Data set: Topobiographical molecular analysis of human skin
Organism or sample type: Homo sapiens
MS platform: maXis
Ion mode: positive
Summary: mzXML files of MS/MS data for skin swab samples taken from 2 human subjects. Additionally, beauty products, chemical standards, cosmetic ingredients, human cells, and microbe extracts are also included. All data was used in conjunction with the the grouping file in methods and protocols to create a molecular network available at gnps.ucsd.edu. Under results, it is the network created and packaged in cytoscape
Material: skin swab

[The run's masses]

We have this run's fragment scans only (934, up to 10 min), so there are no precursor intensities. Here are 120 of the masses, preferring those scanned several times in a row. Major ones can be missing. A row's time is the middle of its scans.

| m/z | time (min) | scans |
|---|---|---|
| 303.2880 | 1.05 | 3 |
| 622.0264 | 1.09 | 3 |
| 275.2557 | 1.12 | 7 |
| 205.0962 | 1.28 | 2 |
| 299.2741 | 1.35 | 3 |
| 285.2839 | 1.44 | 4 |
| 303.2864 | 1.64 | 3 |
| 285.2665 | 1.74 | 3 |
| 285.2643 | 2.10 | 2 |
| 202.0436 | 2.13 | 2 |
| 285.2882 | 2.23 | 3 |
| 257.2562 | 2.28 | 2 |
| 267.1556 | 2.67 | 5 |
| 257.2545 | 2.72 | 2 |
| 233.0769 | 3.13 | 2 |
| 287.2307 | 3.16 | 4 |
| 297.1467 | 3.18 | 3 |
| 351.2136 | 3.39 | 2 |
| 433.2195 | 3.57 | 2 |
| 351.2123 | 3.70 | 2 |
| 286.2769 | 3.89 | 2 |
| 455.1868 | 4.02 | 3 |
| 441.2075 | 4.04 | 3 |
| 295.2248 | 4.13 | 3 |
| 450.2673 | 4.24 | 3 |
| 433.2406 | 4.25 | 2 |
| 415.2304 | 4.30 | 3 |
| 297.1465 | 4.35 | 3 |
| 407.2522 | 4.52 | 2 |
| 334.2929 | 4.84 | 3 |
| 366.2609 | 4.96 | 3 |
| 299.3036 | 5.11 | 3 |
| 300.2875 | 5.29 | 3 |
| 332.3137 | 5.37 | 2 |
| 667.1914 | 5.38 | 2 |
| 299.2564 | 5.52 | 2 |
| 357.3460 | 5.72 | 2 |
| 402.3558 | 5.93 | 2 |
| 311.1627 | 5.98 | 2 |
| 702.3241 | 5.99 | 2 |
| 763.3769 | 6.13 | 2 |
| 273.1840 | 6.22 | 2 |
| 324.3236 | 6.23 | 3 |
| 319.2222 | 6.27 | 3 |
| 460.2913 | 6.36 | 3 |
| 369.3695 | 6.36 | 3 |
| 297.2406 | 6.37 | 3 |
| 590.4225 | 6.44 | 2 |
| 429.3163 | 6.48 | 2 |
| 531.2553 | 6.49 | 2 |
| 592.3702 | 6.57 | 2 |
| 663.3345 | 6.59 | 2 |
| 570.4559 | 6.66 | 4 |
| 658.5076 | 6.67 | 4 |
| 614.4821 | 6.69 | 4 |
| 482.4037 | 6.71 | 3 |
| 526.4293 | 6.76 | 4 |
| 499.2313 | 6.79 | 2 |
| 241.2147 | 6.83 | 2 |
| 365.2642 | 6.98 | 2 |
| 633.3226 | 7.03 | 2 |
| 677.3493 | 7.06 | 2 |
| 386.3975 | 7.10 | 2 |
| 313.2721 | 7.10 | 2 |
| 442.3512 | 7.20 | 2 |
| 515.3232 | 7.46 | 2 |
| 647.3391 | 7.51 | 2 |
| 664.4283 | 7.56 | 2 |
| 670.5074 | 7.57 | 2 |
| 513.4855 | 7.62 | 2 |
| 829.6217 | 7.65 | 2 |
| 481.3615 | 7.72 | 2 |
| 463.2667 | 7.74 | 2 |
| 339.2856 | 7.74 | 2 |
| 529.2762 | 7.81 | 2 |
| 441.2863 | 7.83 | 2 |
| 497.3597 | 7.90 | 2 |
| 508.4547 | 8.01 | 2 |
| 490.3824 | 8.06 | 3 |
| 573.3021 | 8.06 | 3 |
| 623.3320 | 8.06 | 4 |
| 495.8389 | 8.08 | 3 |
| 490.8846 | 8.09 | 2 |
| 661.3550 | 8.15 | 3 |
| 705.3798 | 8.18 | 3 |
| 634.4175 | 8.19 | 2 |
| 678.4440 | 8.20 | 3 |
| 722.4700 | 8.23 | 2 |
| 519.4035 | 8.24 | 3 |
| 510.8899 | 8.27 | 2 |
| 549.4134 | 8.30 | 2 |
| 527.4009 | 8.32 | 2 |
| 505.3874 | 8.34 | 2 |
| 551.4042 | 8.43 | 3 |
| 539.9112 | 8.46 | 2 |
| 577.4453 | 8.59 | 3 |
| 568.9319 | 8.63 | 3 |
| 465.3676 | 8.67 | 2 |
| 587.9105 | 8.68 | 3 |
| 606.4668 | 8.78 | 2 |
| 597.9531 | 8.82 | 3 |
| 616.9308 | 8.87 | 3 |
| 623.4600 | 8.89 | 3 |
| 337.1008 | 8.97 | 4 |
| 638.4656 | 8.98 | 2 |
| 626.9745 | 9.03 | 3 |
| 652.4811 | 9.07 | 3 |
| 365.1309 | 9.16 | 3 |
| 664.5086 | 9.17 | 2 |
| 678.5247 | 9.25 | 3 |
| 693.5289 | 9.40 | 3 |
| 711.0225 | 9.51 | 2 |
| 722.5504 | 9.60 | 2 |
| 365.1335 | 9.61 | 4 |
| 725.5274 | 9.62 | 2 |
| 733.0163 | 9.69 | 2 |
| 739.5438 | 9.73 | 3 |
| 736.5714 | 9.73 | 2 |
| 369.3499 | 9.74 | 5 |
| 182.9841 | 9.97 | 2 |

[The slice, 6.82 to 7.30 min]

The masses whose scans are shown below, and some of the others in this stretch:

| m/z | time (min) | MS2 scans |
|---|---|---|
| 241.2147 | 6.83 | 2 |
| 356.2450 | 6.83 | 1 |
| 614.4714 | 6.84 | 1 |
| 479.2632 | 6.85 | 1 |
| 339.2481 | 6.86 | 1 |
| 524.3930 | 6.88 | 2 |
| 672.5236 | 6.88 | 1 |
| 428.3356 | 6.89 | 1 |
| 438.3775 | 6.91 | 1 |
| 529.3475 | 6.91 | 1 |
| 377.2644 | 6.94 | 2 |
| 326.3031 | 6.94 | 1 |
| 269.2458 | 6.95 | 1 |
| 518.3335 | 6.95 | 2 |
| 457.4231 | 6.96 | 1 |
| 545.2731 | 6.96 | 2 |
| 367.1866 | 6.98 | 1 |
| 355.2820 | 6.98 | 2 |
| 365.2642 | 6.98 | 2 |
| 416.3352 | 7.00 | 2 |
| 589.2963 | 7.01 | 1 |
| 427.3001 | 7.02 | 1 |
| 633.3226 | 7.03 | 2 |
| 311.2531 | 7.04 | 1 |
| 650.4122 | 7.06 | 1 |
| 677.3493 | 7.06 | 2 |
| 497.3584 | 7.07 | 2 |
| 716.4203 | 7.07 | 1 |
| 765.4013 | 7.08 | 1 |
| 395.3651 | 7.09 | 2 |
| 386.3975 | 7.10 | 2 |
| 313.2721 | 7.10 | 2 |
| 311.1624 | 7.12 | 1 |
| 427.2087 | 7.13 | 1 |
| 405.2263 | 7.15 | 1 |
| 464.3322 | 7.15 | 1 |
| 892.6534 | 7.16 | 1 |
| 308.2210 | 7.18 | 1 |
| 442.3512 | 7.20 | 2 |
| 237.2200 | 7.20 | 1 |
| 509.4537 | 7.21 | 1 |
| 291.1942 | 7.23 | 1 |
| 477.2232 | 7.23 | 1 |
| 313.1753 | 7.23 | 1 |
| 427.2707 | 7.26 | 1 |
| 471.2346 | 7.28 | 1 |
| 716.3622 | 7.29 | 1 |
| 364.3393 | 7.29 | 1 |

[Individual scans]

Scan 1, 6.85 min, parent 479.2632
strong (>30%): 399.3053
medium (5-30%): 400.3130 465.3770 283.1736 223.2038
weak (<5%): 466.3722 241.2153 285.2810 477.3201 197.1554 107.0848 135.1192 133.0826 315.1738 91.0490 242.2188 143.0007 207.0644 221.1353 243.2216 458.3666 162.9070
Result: Ion formula probably C21H44NaO8S+. This scan alone may not settle the call. (p = 0.68).
Candidates for C21H44O8S [M+Na]+, with the chance of each:
- CCCCCCCCCCCCCOCCOCCOCCOCCOS(=O)(=O)O: 0.33
- none of these: 0.67
Assigned peaks:
- m/z 283.1736 C12H27O7+ loss of C9H17NaOS
- m/z 399.3053 C21H44NaO5+ loss of SO3

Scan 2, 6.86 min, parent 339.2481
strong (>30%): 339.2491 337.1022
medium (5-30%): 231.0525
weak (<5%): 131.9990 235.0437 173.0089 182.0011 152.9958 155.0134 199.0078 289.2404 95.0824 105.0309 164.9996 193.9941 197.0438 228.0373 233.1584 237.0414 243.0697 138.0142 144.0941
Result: Ion formula probably C18H36NaO4+. Another ion of the same compound would help confirm this.

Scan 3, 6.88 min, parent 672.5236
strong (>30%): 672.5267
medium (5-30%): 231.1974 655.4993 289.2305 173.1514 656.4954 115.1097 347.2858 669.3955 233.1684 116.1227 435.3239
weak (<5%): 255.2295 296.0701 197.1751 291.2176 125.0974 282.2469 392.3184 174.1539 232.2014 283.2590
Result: Ion formula probably C34H74NO11+. Another ion of the same compound would help confirm this.

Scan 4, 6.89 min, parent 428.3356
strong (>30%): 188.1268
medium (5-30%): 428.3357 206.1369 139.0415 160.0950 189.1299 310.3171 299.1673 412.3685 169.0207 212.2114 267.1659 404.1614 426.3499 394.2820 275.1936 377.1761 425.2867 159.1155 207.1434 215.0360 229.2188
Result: Ion formula probably C24H46NO5+. This scan alone may not settle the call. (p = 0.77).
Assigned peaks:
- m/z 159.1155 C12H15+
- m/z 160.0950 C7H14NO3+
- m/z 188.1268 C9H18NO3+
- m/z 206.1369 C9H20NO4+
- m/z 428.3357 C24H46NO5+ (precursor)

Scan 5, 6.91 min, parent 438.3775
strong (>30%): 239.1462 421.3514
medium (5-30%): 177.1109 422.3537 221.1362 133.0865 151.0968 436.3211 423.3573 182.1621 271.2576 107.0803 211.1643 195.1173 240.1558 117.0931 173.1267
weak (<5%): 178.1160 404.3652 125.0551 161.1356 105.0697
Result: Ion formula probably C23H52NO6+. (p = 0.53).
Candidates for C23H48O6 [M+NH4]+, with the chance of each:
- 2-[2-[2-[2-(2-tridecoxyethoxy)ethoxy]ethoxy]ethoxy]ethanol, CCCCCCCCCCCCCOCCOCCOCCOCCOCCO: 0.22
- none of these: 0.78
Assigned peaks:
- m/z 105.0697 C8H9+
- m/z 151.0968 C6H15O4+
- m/z 239.1462 C10H23O6+ loss of C13H29N
- m/z 421.3514 C23H49O6+ loss of NH3

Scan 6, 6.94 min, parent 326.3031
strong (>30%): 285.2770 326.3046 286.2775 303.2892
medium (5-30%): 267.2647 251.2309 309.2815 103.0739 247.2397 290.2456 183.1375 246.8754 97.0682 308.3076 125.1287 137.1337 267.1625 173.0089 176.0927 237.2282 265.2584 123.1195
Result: Ion formula probably C20H40NO2+. (p = 0.57).
Assigned peaks:
- m/z 103.0739 C5H11O2+
- m/z 183.1375 C11H19O2+ loss of C9H21N
- m/z 247.2397 C18H31+
- m/z 267.2647 C18H35O+ loss of C2H5NO
- m/z 285.2770 C18H37O2+ loss of C2H3N
- m/z 326.3046 C20H40NO2+ (precursor)

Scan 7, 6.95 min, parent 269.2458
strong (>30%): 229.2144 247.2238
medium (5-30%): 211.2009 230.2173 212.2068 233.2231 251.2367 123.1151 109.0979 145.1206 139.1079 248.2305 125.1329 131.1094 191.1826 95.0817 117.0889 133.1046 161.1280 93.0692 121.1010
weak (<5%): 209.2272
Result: Ion formula probably C17H33O2+. This scan alone may not settle the call. Some main peaks are unassigned, so the spectrum may be mixed.

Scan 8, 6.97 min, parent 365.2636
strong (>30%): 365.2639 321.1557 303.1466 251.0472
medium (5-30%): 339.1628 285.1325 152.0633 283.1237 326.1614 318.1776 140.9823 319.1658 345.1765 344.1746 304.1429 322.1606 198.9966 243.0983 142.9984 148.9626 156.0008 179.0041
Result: Ion formula probably C20H38NaO4+. Another ion of the same compound would help confirm this.

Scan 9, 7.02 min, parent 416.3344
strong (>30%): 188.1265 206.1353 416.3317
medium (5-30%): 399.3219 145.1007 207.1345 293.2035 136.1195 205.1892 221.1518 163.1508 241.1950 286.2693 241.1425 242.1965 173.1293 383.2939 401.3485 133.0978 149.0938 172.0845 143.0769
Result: Likely formula C23H45NO5 ([M+H]+, ion C23H46NO5+). This scan alone may not settle the call. (p = 0.90).
Candidates for C23H45NO5 [M+H]+, with the chance of each:
- CCCCCCCCCCCCCC(=O)OCCCNC(=O)C(O)C(C)(C)CO (in silico): 0.13
- none of these: 0.87
Assigned peaks:
- m/z 145.1007 C11H13+
- m/z 149.0938 C10H13O+
- m/z 188.1265 C9H18NO3+
- m/z 206.1353 C9H20NO4+
- m/z 207.1345 C13H19O2+
- m/z 221.1518 C14H21O2+
- m/z 286.2693 C17H36NO2+ loss of C6H10O3
- m/z 416.3317 C23H46NO5+ (precursor)

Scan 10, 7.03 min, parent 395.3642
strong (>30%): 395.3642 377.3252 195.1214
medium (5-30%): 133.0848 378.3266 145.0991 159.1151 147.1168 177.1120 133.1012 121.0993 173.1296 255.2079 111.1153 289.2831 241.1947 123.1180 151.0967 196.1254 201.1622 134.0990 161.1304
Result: Ion formula probably C29H47+. This scan alone may not settle the call.

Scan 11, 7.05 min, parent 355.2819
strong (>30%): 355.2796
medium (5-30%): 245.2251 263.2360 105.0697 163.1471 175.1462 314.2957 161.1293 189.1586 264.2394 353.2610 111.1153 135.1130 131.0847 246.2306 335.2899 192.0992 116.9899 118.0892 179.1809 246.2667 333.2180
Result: Ion formula probably C21H39O4+.

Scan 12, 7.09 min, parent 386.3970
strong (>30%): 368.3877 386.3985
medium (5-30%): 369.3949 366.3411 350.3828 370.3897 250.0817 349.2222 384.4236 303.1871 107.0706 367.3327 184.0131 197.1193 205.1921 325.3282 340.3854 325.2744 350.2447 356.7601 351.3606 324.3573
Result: Ion formula probably C24H52NO2+. This scan alone may not settle the call. (p = 0.79).
Assigned peaks:
- m/z 205.1921 C15H25+
- m/z 324.3573 C22H46N+ loss of C2H6O2
- m/z 351.3606 C24H47O+ loss of H2O + NH3
- m/z 368.3877 C24H50NO+ loss of H2O
- m/z 386.3985 C24H52NO2+ (precursor)

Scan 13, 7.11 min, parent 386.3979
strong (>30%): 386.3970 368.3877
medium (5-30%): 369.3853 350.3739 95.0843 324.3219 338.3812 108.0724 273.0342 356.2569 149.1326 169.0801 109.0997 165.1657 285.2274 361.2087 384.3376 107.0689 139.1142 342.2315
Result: Ion formula probably C24H52NO2+. This scan alone may not settle the call. (p = 0.76).
Assigned peaks:
- m/z 95.0843 C7H11+
- m/z 109.0997 C8H13+
- m/z 149.1326 C11H17+
- m/z 324.3219 C21H42NO+
- m/z 350.3739 C24H48N+ loss of 2 H2O
- m/z 368.3877 C24H50NO+ loss of H2O
- m/z 386.3970 C24H52NO2+ (precursor)

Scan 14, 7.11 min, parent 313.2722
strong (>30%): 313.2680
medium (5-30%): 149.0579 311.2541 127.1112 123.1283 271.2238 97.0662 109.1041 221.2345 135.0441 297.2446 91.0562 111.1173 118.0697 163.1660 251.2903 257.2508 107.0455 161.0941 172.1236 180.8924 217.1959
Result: Ion formula probably C19H37O3+. Another ion of the same compound would help confirm this.

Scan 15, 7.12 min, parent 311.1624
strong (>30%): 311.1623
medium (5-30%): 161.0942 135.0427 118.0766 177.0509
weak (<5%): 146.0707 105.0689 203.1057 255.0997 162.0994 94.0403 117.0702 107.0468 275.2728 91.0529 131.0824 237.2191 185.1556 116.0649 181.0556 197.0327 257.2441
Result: [M+H]+ of C20H22O3; best candidate, uncertain: Avobenzone, COc1ccc(C(=O)CC(=O)c2ccc(C(C)(C)C)cc2)cc1. (p = 0.60).
Candidates for C20H22O3 [M+H]+, with the chance of each:
- Avobenzone, COc1ccc(C(=O)CC(=O)c2ccc(C(C)(C)C)cc2)cc1: 0.60
- 1-(4-tert-butylphenyl)-3-(3-methoxyphenyl)propane-1,3-dione, COc1cccc(C(=O)CC(=O)c2ccc(C(C)(C)C)cc2)c1: 0.14
- COc1ccc(C(O)=CC(=O)c2ccc(C(C)(C)C)cc2)cc1: 0.04
- none of these: 0.22
Assigned peaks:
- m/z 91.0529 C7H7+
- m/z 105.0689 C8H9+
- m/z 107.0468 C7H7O+
- m/z 117.0702 C9H9+ loss of C11H14O3
- m/z 135.0427 C8H7O2+ loss of C12H16O
- m/z 161.0942 C11H13O+ loss of C9H10O2
- m/z 203.1057 C13H15O2+ loss of C7H8O
- m/z 255.0997 C16H15O3+ loss of C4H8
- m/z 311.1623 C20H23O3+ (precursor)

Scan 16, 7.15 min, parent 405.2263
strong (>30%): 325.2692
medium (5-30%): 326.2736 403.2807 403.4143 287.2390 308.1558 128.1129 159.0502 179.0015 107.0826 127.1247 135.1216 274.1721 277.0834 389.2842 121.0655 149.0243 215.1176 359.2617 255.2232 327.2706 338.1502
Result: Likely formula C18H38O6S ([M+Na]+, ion C18H38NaO6S+). This scan alone may not settle the call. (p = 0.83).
Candidates for C18H38O6S [M+Na]+, with the chance of each:
- 2-(2-tetradecoxyethoxy)ethyl hydrogen sulfate, CCCCCCCCCCCCCCOCCOCCOS(=O)(=O)O: 0.35
- none of these: 0.65
Assigned peaks:
- m/z 121.0655 C8H9O+
- m/z 287.2390 C17H35OS+ loss of CH3NaO5
- m/z 325.2692 C18H38NaO3+ loss of SO3

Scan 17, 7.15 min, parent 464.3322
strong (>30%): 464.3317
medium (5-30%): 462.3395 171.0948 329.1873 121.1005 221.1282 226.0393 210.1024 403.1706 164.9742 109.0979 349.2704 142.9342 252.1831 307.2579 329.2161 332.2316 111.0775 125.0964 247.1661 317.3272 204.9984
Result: Ion formula probably C25H47NNaO5+. Another ion of the same compound would help confirm this.

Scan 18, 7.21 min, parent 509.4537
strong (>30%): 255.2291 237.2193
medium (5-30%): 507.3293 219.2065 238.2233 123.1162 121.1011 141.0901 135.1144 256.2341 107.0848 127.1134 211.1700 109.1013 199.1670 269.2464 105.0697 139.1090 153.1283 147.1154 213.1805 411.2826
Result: Ion formula probably C32H61O4+. (p = 0.54).
Assigned peaks:
- m/z 105.0697 C8H9+
- m/z 107.0848 C8H11+
- m/z 109.1013 C8H13+
- m/z 121.1011 C9H13+
- m/z 123.1162 C9H15+
- m/z 135.1144 C10H15+
- m/z 141.0901 C8H13O2+
- m/z 147.1154 C11H15+
- m/z 153.1283 C10H17O+
- m/z 199.1670 C12H23O2+
- m/z 211.1700 C13H23O2+
- m/z 237.2193 C16H29O+
- m/z 255.2291 C16H31O2+
- m/z 269.2464 C17H33O2+

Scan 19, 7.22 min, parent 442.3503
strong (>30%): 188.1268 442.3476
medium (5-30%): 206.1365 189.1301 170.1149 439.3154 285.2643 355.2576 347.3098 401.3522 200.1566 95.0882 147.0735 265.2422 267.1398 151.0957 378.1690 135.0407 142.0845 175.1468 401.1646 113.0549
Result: Likely formula C25H47NO5 ([M+H]+, ion C25H48NO5+). This scan alone may not settle the call. (p = 0.87).
Assigned peaks:
- m/z 142.0845 C7H12NO2+
- m/z 151.0957 C6H15O4+
- m/z 170.1149 C9H16NO2+
- m/z 175.1468 C13H19+
- m/z 188.1268 C9H18NO3+
- m/z 206.1365 C9H20NO4+
- m/z 347.3098 C20H43O4+ loss of C5H5NO
- m/z 442.3476 C25H48NO5+ (precursor)

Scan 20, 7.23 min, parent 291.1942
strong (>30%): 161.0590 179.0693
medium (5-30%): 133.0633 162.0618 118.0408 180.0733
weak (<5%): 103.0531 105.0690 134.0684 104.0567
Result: Octinoxate, CCCCC(CC)COC(=O)C=Cc1ccc(OC)cc1; C18H26O3, [M+H]+. No standard was run. (p = 1.00).
Candidates for C18H26O3 [M+H]+, with the chance of each:
- Octinoxate, CCCCC(CC)COC(=O)C=Cc1ccc(OC)cc1: 1.00
- none of these: 0.00
Assigned peaks:
- m/z 133.0633 C9H9O+ (piece *C=Cc1ccc(OC)cc1)
- m/z 161.0590 C10H9O2+ (piece *C(=O)C=Cc1ccc(OC)cc1)
- m/z 179.0693 C10H11O3+ (piece *OC(=O)C=Cc1ccc(OC)cc1)

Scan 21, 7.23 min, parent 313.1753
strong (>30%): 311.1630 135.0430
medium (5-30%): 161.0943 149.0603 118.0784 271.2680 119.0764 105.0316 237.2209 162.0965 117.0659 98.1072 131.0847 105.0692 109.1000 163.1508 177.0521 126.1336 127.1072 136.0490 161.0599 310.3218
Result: Comes out with scan 20, and the two masses fit one molecule, C18H26O3, as [M+H]+ there and [M+Na]+ here. That would make the ion C18H26NaO3+.
Assigned peaks:
- m/z 105.0692 C8H9+
- m/z 131.0847 C10H11+ loss of C8H15NaO3
- m/z 135.0430 C8H7O2+ loss of C10H19NaO
- m/z 149.0603 C9H9O2+ loss of C9H17NaO
- m/z 161.0599 C10H9O2+ loss of C8H17NaO

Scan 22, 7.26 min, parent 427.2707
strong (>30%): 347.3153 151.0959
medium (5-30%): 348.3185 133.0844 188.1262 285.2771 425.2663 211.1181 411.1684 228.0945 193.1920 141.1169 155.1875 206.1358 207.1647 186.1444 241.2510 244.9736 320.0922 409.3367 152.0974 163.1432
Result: [M+H]+ of C20H42O7S; probably 2-[2-(2-tetradecoxyethoxy)ethoxy]ethyl hydrogen sulfate, CCCCCCCCCCCCCCOCCOCCOCCOS(=O)(=O)O or a near isomer. (p = 0.71).
Assigned peaks:
- m/z 133.0844 C6H13O3+
- m/z 151.0959 C6H15O4+
- m/z 193.1920 C14H25+
- m/z 211.1181 C8H19O6+
- m/z 241.2510 C16H33O+ loss of C4H10O6S
- m/z 285.2771 C18H37O2+ loss of C2H6O5S
- m/z 347.3153 C20H43O4+ loss of SO3

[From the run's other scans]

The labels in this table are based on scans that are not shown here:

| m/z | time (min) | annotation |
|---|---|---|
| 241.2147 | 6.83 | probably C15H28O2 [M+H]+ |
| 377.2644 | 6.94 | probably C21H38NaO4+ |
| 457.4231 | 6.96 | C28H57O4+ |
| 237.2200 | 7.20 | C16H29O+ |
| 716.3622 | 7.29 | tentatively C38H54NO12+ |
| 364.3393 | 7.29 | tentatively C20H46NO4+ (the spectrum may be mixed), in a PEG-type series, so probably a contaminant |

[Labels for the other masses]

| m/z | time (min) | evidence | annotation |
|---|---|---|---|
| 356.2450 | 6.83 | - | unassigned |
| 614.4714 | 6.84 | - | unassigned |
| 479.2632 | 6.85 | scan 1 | tentatively C21H44NaO8S+ |
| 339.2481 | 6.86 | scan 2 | tentatively C18H36NaO4+ |
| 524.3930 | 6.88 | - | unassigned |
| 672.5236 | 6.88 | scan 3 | tentatively C34H74NO11+ |
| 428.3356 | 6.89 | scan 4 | tentatively C24H46NO5+ |
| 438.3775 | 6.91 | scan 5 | tentatively C23H52NO6+, in a PEG-type series, so probably a contaminant |
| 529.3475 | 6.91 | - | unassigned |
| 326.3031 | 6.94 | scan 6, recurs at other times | tentatively C20H40NO2+ (perhaps background, or a peak's tail) |
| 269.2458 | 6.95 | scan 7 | tentatively C17H33O2+ (the spectrum may be mixed) |
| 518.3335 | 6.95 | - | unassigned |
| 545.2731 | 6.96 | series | likely a PEG-type polymer or detergent, in a series 44.026 Da apart in neutral mass |
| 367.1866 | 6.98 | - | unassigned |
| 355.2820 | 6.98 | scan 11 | tentatively C21H39O4+ |
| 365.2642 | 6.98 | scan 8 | tentatively C20H38NaO4+ |
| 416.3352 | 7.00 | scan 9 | probably C23H45NO5 [M+H]+ |
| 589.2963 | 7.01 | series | likely a PEG-type polymer or detergent, in a series 44.026 Da apart in neutral mass |
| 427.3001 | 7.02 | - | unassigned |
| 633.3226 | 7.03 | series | likely a PEG-type polymer or detergent, in a series 44.026 Da apart in neutral mass |
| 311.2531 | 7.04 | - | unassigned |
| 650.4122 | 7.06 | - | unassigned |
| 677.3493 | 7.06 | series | likely a PEG-type polymer or detergent, in a series 44.026 Da apart in neutral mass |
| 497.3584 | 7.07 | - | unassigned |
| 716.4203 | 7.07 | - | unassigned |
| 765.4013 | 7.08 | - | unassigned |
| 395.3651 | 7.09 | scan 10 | tentatively C29H47+ |
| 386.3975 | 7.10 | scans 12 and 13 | tentatively C24H52NO2+ |
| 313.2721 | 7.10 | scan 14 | tentatively C19H37O3+ |
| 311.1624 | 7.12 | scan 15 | tentatively Avobenzone, C20H22O3 [M+H]+ |
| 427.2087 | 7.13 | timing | probably [M+2Na-H]+ of the molecule that gives 405.2263 (C18H38O6S) |
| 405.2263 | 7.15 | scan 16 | probably C18H38O6S [M+Na]+ |
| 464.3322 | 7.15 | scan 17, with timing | probably [M+Na]+ of the molecule that gives 442.3512 (C25H47NO5) |
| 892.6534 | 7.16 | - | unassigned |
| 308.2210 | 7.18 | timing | probably [M+NH4]+ of the molecule that gives 291.1942 (Octinoxate), usually a lab contaminant |
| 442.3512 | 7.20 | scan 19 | probably C25H47NO5 [M+H]+ |
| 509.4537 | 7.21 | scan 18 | tentatively C32H61O4+ |
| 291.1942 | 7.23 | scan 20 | Octinoxate, C18H26O3 [M+H]+, usually a lab contaminant |
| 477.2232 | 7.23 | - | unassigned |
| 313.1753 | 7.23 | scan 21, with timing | probably [M+Na]+ of the molecule that gives 291.1942 (Octinoxate), usually a lab contaminant |
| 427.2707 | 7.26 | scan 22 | likely 2-[2-(2-tetradecoxyethoxy)ethoxy]ethyl hydrogen sulfate or an isomer, C20H42O7S [M+H]+, usually a lab contaminant |
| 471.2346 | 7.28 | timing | probably [M+2Na-H]+ of the molecule that gives 427.2707 (C20H42O7S), usually a lab contaminant |

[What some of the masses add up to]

- At 7.15 min, 2 masses probably come from one molecule, C18H38O6S: 405.2263 [M+Na]+ and 427.2087 [M+2Na-H]+.
- At 7.20 min, 2 masses probably come from one molecule, C25H47NO5: 442.3512 [M+H]+ and 464.3322 [M+Na]+.
- At 7.23 min, 3 masses probably come from one molecule, Octinoxate (C18H26O3), usually a lab contaminant: 291.1942 [M+H]+, 313.1753 [M+Na]+ and 308.2210 [M+NH4]+.
- At 7.26 min, 2 masses probably come from one molecule, likely 2-[2-(2-tetradecoxyethoxy)ethoxy]ethyl hydrogen sulfate or an isomer (C20H42O7S), usually a lab contaminant: 427.2707 [M+H]+ and 471.2346 [M+2Na-H]+.